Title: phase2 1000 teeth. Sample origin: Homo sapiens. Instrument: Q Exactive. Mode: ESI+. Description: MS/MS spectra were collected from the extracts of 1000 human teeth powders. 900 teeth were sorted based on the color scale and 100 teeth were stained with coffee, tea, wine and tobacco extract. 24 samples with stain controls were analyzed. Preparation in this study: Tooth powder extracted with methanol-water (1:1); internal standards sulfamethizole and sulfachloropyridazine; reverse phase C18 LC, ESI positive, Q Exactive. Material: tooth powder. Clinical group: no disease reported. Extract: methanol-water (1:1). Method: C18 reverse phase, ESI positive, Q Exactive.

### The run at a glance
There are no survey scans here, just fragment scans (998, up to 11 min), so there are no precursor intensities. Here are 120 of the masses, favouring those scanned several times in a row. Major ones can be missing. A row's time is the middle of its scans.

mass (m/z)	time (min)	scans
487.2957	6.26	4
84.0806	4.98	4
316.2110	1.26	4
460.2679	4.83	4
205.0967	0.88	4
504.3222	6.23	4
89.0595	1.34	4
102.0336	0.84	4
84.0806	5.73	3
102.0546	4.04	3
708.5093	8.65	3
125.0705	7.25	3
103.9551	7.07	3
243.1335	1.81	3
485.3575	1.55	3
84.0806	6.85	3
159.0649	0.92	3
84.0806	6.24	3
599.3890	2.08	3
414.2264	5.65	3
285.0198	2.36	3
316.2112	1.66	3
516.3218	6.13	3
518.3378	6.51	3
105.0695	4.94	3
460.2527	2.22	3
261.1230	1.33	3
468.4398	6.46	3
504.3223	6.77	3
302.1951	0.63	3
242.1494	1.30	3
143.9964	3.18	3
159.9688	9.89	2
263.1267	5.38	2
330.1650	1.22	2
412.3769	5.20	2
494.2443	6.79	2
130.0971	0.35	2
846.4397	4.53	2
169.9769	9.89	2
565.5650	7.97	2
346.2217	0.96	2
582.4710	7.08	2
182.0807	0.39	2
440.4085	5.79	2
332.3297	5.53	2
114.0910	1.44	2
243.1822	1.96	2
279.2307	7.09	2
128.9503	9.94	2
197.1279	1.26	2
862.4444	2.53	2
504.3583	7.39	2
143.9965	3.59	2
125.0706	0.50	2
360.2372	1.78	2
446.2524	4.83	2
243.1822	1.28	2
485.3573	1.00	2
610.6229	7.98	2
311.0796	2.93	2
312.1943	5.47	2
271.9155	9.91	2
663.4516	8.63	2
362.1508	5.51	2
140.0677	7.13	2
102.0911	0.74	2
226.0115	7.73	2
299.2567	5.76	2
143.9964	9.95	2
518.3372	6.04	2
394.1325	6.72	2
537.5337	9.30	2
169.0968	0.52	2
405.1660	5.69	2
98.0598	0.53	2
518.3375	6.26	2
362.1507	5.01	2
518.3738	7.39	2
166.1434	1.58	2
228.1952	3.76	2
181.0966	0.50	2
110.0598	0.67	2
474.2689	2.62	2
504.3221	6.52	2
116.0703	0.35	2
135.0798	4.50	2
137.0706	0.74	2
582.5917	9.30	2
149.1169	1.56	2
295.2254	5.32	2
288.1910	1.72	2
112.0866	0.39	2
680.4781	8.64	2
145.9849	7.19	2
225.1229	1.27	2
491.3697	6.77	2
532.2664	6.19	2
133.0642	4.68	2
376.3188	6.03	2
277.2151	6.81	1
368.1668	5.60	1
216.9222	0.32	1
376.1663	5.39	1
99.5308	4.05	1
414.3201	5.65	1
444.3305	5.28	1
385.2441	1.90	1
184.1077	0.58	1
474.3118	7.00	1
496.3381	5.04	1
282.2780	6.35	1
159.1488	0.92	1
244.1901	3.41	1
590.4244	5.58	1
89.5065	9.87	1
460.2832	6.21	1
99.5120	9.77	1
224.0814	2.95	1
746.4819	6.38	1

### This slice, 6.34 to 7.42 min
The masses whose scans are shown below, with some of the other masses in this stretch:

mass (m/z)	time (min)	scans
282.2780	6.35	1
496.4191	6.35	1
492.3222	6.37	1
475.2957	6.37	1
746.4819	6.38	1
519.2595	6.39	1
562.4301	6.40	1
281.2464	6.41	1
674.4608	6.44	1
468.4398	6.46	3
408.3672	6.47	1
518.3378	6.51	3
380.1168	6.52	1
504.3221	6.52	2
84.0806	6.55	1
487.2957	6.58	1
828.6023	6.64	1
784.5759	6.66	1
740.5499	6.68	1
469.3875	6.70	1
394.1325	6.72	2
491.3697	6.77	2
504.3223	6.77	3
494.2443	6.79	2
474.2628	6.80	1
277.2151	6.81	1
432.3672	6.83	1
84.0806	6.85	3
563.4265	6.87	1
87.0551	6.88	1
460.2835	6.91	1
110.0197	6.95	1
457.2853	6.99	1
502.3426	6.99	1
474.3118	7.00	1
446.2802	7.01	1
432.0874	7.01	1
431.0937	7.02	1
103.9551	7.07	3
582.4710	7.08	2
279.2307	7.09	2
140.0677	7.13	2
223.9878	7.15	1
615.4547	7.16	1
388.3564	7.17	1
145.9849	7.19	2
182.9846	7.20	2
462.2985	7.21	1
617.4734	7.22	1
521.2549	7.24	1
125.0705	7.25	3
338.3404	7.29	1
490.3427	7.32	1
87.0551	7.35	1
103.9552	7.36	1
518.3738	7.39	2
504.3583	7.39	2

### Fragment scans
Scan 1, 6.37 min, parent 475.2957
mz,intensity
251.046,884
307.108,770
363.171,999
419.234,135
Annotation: [M+H]+ of C28H43O4P; best candidate, uncertain: bis(2,4-ditert-butylphenyl) hydrogen phosphate, CC(C)(C)c1ccc(OP(=O)(O)Oc2ccc(C(C)(C)C)cc2C(C)(C)C)c(C(C)(C)C)c1. (p = 0.51). Class: Organic phosphoric acids and derivatives.
Structure candidates for C28H43O4P [M+H]+, most likely first:
- 0.51 bis(2,4-ditert-butylphenyl) hydrogen phosphate, CC(C)(C)c1ccc(OP(=O)(O)Oc2ccc(C(C)(C)C)cc2C(C)(C)C)c(C(C)(C)C)c1
- 0.49 not listed

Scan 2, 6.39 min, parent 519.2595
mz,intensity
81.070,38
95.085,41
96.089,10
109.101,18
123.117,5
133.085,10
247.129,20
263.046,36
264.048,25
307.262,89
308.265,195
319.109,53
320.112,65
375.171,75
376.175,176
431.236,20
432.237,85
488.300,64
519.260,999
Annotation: Comes out with scan 1, and together they fit one molecule, C28H43O4P, as [M+H]+ there and [M+2Na-H]+ here. Going by this scan only: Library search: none. No confident formula. Small ions: 109.101 C8H13+, 95.085 C7H11+, 81.070 C6H9+.

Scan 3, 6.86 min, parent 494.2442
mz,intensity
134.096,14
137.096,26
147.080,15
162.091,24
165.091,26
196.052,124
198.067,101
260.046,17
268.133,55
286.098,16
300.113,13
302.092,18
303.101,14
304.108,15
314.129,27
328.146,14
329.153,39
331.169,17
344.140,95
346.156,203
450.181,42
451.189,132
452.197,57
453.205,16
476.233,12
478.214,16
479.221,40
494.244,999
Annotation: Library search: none. Ranked ion formulas (unconfirmed): C29H37NO4P+ 0.38. Precursor loses C3H6 to 452.197. Small ions: 137.096 C9H13O+, 134.096 C9H12N+.

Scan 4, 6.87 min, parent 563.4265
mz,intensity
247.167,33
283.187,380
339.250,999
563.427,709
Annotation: Best ion formula, uncertain: C32H60NaO6+. (p = 0.67)

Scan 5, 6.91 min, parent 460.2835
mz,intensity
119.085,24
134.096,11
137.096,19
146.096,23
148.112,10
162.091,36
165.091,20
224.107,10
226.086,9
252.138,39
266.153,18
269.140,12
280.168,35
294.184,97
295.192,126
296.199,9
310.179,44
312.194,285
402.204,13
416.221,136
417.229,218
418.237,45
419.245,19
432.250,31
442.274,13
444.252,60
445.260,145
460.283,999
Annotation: Best ion formula, uncertain: C30H38NO3+. A better scan would help confirm this. (p = 0.76)

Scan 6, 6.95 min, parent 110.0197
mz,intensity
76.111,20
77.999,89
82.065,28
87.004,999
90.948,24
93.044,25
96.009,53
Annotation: Likely inorganic or metal-containing ion. A better scan would help confirm this. (p = 0.90)

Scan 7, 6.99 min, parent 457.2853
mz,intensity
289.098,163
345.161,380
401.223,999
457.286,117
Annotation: Ion C28H42O3P+, likely [M+H]+ of C28H41O3P; structure open. (p = 0.71).
Structure candidates for C28H41O3P [M+H]+, most likely first:
- 0.27 CC(C)(C)c1cc(C(C)(C)C)c2op(O)oc3c(C(C)(C)C)cc(C(C)(C)C)cc3c2c1
- 0.73 not listed

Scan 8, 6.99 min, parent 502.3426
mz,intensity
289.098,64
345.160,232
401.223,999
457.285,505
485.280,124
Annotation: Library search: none. Ranked ion formulas (unconfirmed): C30H49NO3P+ 0.19. Precursor loses C2H7N to 457.285.

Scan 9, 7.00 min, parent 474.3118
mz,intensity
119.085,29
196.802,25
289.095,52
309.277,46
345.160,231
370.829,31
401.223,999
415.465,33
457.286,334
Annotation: Elutes with scan 7, and the two masses fit one molecule, C28H41O3P, as [M+H]+ there and [M+NH4]+ here. That would make the ion C28H45NO3P+.

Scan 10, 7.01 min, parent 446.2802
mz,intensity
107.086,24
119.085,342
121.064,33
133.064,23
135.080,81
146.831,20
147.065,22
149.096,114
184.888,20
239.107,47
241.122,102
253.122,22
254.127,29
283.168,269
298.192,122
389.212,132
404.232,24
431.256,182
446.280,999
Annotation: [M]+ of C27H41ClNO2; best candidate, uncertain: Strepthonium A, CC(C)(C)CC(C)(C)c1ccc(OCCOCC[N+](C)(C)Cc2ccccc2)c(Cl)c1. (p = 0.58). Class: Benzene and substituted derivatives. A better scan would help confirm this.
Structure candidates for C27H41ClNO2 [M]+, most likely first:
- 0.58 Strepthonium A, CC(C)(C)CC(C)(C)c1ccc(OCCOCC[N+](C)(C)Cc2ccccc2)c(Cl)c1
- 0.42 not listed

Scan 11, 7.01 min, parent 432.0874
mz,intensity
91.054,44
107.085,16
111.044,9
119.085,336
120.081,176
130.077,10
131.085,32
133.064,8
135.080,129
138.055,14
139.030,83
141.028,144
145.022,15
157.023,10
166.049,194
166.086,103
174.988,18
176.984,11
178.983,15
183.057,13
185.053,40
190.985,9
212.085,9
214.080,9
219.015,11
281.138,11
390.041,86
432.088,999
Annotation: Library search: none. No confident formula. Precursor loses C3H6 to 390.041. Small ions: 135.080 C9H11O+, 131.085 C10H11+, 120.081 C8H10N+, 119.085 C9H11+, 91.054 C7H7+. Often a marker: 120.081 (phenylalanine immonium); isomers are possible.

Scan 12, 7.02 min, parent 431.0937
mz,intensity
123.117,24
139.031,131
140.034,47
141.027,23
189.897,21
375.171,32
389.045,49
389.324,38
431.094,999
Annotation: Best ion formula, uncertain: C19H20NaO10+. A better scan would help confirm this.

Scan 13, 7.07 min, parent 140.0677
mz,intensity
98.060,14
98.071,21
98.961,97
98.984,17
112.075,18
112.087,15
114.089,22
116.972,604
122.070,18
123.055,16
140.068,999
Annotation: Likely inorganic or metal-containing ion. A better scan would help confirm this. (p = 0.78)

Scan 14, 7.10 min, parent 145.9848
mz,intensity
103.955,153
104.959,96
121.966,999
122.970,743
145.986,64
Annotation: Likely inorganic or metal-containing ion. (p = 0.80)

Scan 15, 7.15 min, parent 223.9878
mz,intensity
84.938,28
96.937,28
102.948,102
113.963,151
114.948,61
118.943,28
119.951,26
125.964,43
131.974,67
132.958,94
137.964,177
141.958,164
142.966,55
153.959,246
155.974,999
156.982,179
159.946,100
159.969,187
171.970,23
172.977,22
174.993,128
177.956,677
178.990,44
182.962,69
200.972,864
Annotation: Likely inorganic or metal-containing ion. (p = 0.80)

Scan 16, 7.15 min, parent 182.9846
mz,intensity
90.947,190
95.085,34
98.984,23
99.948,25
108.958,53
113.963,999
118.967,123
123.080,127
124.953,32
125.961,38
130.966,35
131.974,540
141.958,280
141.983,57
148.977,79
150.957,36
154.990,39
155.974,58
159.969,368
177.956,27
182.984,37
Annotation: Likely inorganic or metal-containing ion. (p = 0.80)

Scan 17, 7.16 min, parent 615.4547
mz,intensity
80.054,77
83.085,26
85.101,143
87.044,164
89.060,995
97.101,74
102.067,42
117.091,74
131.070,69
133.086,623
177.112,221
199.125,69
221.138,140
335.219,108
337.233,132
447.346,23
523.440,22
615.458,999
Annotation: Best ion formula, uncertain: C36H64NaO6+. A better scan would help confirm this. (p = 0.62)

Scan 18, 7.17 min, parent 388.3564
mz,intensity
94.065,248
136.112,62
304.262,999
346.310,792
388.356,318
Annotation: [M+H]+ of C26H45NO; a weak lead is N-[2,6-di(propan-2-yl)phenyl]tetradecanamide, CCCCCCCCCCCCCC(=O)Nc1c(C(C)C)cccc1C(C)C or something close to it. (p = 0.51)

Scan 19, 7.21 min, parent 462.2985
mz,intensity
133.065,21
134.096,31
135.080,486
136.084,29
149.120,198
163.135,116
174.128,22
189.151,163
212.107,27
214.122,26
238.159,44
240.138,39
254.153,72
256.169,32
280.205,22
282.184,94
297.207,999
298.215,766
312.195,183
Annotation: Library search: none. Ranked ion formulas (unconfirmed): C30H40NO3+ 0.86. Top candidate: [M+H]+ of C30H39NO3. Small ions: 135.080 C9H11O+.

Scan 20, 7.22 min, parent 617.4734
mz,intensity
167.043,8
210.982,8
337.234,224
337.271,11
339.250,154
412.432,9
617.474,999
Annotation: Best ion formula, uncertain: C36H66NaO6+. (p = 0.83)

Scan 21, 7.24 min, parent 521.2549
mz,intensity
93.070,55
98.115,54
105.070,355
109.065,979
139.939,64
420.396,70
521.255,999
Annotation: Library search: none. Ranked ion formulas (unconfirmed): C28H41O7S+ 0.63. Top candidate: [M+H]+ of C28H40O7S. Small ions: 109.065 C7H9O+, 105.070 C8H9+, 93.070 C7H9+.

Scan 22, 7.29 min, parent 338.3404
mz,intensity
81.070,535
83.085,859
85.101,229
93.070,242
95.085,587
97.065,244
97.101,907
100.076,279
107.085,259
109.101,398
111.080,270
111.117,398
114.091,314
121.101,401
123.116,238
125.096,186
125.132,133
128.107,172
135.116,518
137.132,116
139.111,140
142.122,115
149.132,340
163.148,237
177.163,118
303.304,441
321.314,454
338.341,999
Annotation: Ion C22H44NO+, likely [M+H]+ of C22H43NO; structure open. (p = 0.98)

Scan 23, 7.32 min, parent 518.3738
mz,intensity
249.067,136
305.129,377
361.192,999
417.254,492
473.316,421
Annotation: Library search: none. Ranked ion formulas (unconfirmed): C31H53NO3P+ 0.26. Precursor loses C2H7N to 473.316.

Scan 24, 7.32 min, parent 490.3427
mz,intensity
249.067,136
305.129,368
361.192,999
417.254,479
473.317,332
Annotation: Best ion formula, uncertain: C29H49NO3P+. (p = 0.78)

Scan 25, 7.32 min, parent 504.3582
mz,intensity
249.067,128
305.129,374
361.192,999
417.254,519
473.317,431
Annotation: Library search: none. Ranked ion formulas (unconfirmed): C30H51NO3P+ 0.25. Precursor loses CH5N to 473.317.

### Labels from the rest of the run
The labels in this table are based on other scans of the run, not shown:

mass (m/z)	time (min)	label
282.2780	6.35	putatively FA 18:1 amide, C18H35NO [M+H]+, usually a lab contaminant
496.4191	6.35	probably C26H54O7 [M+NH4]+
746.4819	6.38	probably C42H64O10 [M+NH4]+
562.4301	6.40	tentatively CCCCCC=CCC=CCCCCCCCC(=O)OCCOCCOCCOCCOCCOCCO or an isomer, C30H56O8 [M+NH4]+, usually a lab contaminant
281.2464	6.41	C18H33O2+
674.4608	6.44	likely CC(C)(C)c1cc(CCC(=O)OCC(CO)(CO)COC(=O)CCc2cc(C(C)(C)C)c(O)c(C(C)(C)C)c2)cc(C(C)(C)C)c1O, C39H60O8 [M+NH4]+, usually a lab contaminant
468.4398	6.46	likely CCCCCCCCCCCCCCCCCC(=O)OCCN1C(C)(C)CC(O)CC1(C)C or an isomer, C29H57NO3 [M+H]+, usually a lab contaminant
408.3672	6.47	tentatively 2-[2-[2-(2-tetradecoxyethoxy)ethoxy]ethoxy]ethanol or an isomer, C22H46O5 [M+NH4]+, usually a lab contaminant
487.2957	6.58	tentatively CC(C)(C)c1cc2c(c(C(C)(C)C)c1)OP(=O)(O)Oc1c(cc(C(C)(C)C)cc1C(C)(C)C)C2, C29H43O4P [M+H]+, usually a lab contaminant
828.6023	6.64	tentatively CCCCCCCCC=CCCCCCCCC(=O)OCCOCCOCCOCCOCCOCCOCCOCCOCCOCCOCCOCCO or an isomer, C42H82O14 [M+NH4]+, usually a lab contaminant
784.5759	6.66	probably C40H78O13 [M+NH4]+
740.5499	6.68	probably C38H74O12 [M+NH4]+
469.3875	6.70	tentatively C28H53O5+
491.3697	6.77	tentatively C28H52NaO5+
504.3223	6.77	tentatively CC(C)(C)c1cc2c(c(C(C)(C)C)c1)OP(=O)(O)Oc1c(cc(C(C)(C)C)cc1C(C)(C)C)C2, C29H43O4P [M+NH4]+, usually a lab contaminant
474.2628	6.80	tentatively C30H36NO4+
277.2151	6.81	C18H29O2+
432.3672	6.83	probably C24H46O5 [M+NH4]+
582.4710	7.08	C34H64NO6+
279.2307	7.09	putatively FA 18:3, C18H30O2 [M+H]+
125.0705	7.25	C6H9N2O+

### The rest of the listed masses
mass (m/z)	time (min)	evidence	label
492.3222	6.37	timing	probably [M+NH4]+ of the molecule that gives 475.2957 (C28H43O4P), usually a lab contaminant
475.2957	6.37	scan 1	tentatively bis(2,4-ditert-butylphenyl) hydrogen phosphate, C28H43O4P [M+H]+, usually a lab contaminant
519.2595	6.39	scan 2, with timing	probably [M+2Na-H]+ of the molecule that gives 475.2957 (C28H43O4P), usually a lab contaminant
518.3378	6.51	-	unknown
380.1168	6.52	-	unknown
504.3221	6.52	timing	probably [M+NH4]+ of the molecule that gives 487.2957 (C29H43O4P), usually a lab contaminant
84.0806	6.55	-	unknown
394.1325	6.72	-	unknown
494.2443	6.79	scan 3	unknown
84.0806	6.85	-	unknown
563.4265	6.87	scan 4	tentatively C32H60NaO6+
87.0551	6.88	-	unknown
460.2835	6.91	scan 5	tentatively C30H38NO3+
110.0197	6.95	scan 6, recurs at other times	probably an inorganic or metal-containing ion (perhaps background, or a peak's tail)
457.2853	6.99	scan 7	probably C28H41O3P [M+H]+
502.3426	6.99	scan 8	unknown
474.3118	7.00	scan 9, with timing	probably [M+NH4]+ of the molecule that gives 457.2853 (C28H41O3P)
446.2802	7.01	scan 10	tentatively Strepthonium A, C27H41ClNO2 [M]+
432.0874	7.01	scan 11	unknown
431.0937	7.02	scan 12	tentatively C19H20NaO10+
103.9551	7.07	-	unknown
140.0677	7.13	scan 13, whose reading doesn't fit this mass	unknown
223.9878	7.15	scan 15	probably an inorganic or metal-containing ion
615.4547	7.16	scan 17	tentatively C36H64NaO6+
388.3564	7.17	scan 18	tentatively N-[2,6-di(propan-2-yl)phenyl]tetradecanamide or an isomer, C26H45NO [M+H]+
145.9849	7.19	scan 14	probably an inorganic or metal-containing ion
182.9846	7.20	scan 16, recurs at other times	probably an inorganic or metal-containing ion (perhaps background, or a peak's tail)
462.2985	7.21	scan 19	unknown
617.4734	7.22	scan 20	tentatively C36H66NaO6+
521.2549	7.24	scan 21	unknown
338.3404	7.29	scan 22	probably C22H43NO [M+H]+
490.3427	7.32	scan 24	tentatively C29H49NO3P+
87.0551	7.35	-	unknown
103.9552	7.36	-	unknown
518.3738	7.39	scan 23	unknown
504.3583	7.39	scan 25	unknown

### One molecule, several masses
- At 6.37 min, 3 masses probably come from one molecule, tentatively bis(2,4-ditert-butylphenyl) hydrogen phosphate (C28H43O4P), usually a lab contaminant: 475.2957 [M+H]+, 492.3222 [M+NH4]+ and 519.2595 [M+2Na-H]+.
- At 6.58 min, 2 masses probably come from one molecule, tentatively CC(C)(C)c1cc2c(c(C(C)(C)C)c1)OP(=O)(O)Oc1c(cc(C(C)(C)C)cc1C(C)(C)C)C2 (C29H43O4P), usually a lab contaminant: 487.2957 [M+H]+ and 504.3221 [M+NH4]+.
- At 6.99 min, 2 masses probably come from one molecule, C28H41O3P: 457.2853 [M+H]+ and 474.3118 [M+NH4]+.